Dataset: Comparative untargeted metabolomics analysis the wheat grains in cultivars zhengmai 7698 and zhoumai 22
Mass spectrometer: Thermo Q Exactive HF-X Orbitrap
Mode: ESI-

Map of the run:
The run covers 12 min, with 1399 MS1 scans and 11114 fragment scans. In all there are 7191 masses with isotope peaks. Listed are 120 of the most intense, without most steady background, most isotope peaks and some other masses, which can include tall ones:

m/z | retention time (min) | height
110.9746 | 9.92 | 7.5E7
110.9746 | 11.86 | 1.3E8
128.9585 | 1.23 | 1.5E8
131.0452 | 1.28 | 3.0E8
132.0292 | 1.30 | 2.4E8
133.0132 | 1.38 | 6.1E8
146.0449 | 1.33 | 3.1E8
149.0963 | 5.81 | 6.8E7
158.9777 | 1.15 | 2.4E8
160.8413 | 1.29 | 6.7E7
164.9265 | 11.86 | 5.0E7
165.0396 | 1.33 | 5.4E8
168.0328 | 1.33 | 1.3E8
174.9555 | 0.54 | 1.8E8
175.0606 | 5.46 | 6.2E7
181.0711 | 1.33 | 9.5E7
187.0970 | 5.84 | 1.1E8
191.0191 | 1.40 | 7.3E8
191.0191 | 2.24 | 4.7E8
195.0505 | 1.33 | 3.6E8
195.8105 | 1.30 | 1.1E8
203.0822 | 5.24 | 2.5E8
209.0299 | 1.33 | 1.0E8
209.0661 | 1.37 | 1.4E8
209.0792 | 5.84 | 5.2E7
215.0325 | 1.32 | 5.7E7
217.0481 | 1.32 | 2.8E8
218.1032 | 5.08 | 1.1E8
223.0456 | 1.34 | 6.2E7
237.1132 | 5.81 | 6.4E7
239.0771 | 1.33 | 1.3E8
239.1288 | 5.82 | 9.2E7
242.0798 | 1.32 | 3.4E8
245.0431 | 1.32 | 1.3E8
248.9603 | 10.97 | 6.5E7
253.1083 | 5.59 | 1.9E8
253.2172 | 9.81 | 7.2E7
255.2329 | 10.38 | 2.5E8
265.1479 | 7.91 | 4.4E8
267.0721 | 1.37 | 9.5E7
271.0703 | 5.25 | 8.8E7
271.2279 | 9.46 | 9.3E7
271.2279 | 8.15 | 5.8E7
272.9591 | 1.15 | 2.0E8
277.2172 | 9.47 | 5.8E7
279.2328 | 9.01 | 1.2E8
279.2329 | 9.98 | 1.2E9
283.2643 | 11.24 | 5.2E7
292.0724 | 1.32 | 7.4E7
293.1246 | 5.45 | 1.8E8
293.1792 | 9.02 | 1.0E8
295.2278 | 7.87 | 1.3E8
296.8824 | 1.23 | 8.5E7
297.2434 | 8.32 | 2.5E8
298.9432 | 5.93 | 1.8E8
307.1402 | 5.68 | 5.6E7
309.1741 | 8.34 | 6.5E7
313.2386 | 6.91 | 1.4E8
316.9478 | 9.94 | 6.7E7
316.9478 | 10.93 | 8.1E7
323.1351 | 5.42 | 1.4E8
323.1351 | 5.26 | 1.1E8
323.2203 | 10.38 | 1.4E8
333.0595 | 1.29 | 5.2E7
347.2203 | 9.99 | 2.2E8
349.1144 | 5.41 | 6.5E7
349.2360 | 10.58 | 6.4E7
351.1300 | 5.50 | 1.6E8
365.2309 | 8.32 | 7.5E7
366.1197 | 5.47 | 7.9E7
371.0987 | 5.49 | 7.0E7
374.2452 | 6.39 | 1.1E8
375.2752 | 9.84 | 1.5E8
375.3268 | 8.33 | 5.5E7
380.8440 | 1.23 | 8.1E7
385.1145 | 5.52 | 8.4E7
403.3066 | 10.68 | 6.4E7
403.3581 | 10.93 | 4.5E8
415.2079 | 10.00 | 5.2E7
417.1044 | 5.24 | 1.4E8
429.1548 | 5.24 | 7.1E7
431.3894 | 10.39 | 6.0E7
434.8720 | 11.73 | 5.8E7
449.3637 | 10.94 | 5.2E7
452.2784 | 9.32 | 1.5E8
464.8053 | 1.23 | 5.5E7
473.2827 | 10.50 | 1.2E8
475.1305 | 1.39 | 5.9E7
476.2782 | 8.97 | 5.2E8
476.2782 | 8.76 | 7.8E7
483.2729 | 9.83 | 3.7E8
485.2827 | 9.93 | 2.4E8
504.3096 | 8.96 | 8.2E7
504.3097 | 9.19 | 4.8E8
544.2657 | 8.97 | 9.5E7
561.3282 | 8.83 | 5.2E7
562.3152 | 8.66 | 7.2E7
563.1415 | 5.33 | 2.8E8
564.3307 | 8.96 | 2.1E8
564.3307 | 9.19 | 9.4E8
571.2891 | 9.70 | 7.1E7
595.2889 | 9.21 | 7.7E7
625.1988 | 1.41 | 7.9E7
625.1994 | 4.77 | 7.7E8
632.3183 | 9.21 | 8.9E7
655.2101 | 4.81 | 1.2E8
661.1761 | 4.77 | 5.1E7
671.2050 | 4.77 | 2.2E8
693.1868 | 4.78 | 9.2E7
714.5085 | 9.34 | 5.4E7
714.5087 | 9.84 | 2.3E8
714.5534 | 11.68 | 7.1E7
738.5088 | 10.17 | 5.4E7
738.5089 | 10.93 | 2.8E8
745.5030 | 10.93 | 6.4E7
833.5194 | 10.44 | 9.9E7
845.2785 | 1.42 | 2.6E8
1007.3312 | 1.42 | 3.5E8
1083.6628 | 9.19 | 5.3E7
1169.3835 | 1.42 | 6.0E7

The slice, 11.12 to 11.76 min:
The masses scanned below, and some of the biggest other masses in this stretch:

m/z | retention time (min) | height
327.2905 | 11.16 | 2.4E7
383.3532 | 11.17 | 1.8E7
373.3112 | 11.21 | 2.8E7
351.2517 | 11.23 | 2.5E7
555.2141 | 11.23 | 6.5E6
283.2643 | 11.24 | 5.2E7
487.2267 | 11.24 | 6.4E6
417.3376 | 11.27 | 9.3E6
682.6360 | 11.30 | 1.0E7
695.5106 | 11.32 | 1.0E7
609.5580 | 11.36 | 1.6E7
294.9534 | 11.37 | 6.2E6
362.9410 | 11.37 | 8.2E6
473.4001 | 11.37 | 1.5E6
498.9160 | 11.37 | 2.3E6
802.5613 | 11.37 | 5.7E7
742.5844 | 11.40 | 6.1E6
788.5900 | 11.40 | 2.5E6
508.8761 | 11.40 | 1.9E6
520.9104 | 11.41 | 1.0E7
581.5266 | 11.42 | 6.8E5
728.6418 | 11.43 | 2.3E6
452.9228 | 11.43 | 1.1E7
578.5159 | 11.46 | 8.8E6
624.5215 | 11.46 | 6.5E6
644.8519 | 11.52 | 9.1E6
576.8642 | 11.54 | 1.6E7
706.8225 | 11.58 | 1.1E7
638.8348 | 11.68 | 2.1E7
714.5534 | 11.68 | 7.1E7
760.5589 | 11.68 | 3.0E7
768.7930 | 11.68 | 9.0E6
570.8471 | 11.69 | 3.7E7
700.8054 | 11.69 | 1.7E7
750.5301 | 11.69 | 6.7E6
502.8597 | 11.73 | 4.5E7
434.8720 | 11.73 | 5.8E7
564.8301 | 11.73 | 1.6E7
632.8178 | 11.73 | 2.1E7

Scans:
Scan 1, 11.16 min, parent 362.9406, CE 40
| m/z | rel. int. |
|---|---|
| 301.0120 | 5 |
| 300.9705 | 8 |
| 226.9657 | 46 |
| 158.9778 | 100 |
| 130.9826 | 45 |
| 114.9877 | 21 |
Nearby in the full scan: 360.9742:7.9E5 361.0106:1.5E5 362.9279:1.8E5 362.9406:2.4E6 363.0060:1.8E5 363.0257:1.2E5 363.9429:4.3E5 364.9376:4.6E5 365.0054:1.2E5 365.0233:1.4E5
Reads as inorganic or metal-containing ion. Confidence 0.80.

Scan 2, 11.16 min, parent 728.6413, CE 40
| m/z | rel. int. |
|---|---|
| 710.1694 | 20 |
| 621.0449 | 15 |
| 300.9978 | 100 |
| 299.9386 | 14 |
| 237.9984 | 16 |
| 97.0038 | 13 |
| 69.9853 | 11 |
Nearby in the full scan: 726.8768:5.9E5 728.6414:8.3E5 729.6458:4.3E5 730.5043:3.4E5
Best ion formula, uncertain: C43H86NO7-. Some main peaks are unassigned, so the spectrum may be mixed.

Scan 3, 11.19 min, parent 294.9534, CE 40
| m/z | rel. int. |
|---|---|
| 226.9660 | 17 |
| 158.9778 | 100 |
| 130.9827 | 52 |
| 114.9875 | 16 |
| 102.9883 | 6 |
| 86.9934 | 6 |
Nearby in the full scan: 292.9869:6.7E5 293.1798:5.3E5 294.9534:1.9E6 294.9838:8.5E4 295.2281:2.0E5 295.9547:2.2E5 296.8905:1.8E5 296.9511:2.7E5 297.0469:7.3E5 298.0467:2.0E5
Reads as inorganic or metal-containing ion. Confidence 0.80.

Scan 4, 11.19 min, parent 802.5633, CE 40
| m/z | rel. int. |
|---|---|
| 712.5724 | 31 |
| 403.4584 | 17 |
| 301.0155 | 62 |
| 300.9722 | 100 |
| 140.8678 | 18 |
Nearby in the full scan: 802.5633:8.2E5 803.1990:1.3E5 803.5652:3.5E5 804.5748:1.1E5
Best ion formula, uncertain: C43H81NO10P-. This scan alone may not settle the call. Some main peaks are unassigned, so the spectrum may be mixed.

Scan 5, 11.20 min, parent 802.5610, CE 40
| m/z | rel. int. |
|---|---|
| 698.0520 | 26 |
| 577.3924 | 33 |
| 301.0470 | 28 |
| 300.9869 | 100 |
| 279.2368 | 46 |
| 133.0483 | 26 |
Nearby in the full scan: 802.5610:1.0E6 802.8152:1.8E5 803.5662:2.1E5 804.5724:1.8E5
Best ion formula, uncertain: C43H81NO10P-.

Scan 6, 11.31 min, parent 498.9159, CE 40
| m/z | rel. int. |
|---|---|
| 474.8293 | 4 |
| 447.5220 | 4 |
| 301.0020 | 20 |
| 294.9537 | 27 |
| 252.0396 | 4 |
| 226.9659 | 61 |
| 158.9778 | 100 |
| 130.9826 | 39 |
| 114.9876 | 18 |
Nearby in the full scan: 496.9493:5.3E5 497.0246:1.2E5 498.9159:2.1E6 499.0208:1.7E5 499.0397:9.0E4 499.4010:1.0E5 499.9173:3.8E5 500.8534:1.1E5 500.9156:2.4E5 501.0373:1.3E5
Reads as inorganic or metal-containing ion. Confidence 0.80.

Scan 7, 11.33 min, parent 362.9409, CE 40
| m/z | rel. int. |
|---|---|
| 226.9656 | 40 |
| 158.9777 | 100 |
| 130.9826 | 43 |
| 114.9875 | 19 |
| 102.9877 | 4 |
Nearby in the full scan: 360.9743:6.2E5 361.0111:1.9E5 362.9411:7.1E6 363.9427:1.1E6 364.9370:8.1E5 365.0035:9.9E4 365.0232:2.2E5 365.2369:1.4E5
Reads as inorganic or metal-containing ion. Confidence 0.80.

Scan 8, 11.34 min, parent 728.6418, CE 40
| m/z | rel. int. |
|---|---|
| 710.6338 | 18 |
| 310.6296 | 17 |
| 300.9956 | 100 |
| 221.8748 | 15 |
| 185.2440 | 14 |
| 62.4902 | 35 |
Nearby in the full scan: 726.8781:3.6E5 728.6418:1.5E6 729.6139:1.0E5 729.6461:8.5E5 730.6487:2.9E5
Best ion formula, uncertain: C43H86NO7-. This scan alone may not settle the call. Some main peaks are unassigned, so the spectrum may be mixed.

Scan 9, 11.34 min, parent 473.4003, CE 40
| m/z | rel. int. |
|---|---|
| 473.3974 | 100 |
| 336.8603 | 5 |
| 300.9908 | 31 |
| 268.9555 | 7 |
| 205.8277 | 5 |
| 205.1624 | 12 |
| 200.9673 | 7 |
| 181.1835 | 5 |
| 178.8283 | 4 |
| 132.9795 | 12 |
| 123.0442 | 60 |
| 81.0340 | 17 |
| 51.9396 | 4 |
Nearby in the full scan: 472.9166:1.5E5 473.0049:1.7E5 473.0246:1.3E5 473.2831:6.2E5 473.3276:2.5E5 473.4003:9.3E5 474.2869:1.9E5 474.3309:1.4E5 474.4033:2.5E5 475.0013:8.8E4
Likely formula C31H54O3 ([M-H]-, ion C31H53O3-). Confidence 0.92.
Possible structures for C31H54O3 [M-H]- (probability): 2'-oxo-5-pentacosylresorcinol, CCCCCCCCCCCCCCCCCCCCCCCC(=O)Cc1cc(O)cc(O)c1 (0.52); none of these (0.48)
Peaks: 81.0340 C5H5O-; 123.0442 C7H7O2-; 473.3974 C31H53O3- (precursor)

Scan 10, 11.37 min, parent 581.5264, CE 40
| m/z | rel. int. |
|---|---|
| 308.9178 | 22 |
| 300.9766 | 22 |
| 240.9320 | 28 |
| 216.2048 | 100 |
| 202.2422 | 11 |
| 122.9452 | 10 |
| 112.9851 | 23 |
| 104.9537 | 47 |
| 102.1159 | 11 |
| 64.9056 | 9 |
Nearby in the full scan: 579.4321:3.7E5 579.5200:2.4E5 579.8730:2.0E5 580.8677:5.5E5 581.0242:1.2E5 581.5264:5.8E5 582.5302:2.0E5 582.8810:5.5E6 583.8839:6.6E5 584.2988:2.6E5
Reads as inorganic or metal-containing ion. Confidence 0.65. The spectrum may be mixed.

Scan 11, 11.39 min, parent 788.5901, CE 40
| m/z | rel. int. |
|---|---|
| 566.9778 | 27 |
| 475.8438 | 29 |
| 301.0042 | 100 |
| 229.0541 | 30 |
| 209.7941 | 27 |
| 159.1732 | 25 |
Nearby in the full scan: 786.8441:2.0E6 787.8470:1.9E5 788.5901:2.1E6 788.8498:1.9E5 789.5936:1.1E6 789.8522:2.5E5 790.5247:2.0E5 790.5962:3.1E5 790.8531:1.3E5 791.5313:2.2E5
Best ion formula, uncertain: C43H82NO11-.

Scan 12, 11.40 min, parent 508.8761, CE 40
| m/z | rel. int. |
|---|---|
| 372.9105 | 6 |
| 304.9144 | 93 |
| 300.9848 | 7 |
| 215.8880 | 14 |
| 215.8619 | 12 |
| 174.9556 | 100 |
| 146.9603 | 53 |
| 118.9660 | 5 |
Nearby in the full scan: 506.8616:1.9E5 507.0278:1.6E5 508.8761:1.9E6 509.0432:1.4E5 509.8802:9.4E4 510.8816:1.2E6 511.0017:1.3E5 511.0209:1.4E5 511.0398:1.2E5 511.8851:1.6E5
Reads as inorganic or metal-containing ion. Confidence 0.80.

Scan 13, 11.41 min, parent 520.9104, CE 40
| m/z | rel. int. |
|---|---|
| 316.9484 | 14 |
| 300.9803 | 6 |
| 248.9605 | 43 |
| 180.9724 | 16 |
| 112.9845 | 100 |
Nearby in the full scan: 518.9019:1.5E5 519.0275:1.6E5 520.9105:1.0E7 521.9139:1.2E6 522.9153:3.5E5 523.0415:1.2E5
Reads as inorganic or metal-containing ion. Confidence 0.80.

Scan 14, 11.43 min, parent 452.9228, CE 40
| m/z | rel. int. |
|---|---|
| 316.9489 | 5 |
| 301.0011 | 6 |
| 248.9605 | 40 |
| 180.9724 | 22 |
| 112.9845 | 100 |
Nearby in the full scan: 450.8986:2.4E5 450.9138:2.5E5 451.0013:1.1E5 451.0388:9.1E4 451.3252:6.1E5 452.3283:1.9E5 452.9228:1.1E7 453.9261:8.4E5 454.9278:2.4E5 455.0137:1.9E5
Reads as inorganic or metal-containing ion. Confidence 0.80.

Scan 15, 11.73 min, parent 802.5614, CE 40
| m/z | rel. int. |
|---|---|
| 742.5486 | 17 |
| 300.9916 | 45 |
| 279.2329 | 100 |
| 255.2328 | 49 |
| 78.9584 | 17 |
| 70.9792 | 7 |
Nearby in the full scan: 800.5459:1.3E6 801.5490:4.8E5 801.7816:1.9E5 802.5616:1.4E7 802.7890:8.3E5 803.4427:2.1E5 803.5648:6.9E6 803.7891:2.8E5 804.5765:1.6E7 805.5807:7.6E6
Composition C43H81NO10P-; not identified further. This scan alone may not settle the call.

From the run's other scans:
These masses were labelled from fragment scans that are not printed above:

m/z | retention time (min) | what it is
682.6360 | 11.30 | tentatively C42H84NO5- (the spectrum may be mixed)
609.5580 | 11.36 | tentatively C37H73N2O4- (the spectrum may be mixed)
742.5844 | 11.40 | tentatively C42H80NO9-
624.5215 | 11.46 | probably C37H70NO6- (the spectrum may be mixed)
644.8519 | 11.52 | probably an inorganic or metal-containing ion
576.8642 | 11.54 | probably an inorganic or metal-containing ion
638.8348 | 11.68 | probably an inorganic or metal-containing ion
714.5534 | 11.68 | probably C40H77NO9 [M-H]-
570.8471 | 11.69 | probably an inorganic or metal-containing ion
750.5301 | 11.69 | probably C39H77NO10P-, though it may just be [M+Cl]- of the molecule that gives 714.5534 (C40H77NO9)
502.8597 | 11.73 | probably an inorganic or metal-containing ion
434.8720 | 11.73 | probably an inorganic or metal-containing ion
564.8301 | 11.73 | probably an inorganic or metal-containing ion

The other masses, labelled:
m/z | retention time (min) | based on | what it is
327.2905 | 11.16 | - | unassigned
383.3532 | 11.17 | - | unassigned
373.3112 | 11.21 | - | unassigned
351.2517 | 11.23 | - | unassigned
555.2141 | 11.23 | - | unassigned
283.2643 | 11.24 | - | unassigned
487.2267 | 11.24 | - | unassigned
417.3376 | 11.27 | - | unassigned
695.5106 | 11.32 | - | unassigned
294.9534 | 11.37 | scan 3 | probably an inorganic or metal-containing ion
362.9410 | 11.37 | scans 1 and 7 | probably an inorganic or metal-containing ion
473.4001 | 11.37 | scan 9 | probably C31H54O3 [M-H]-
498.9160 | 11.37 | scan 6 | probably an inorganic or metal-containing ion
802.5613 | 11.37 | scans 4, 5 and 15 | tentatively C43H81NO10P- (the spectrum may be mixed)
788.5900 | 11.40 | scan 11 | tentatively C43H82NO11-
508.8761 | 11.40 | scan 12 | probably an inorganic or metal-containing ion
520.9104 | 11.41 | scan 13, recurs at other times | probably an inorganic or metal-containing ion (perhaps background, or a peak's tail)
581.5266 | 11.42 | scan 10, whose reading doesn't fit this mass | unassigned
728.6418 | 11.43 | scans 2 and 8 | tentatively C43H86NO7- (the spectrum may be mixed)
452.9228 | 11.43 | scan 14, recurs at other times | probably an inorganic or metal-containing ion (perhaps background, or a peak's tail)
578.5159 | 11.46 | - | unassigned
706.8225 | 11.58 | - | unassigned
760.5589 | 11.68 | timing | probably [M+HCOO]- of the molecule that gives 714.5534 (C40H77NO9)
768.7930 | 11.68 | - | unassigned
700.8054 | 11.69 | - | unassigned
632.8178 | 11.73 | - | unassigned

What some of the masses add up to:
- At 11.68 min, 2 masses probably come from one molecule, C40H77NO9: 714.5534 [M-H]- and 760.5589 [M+HCOO]-.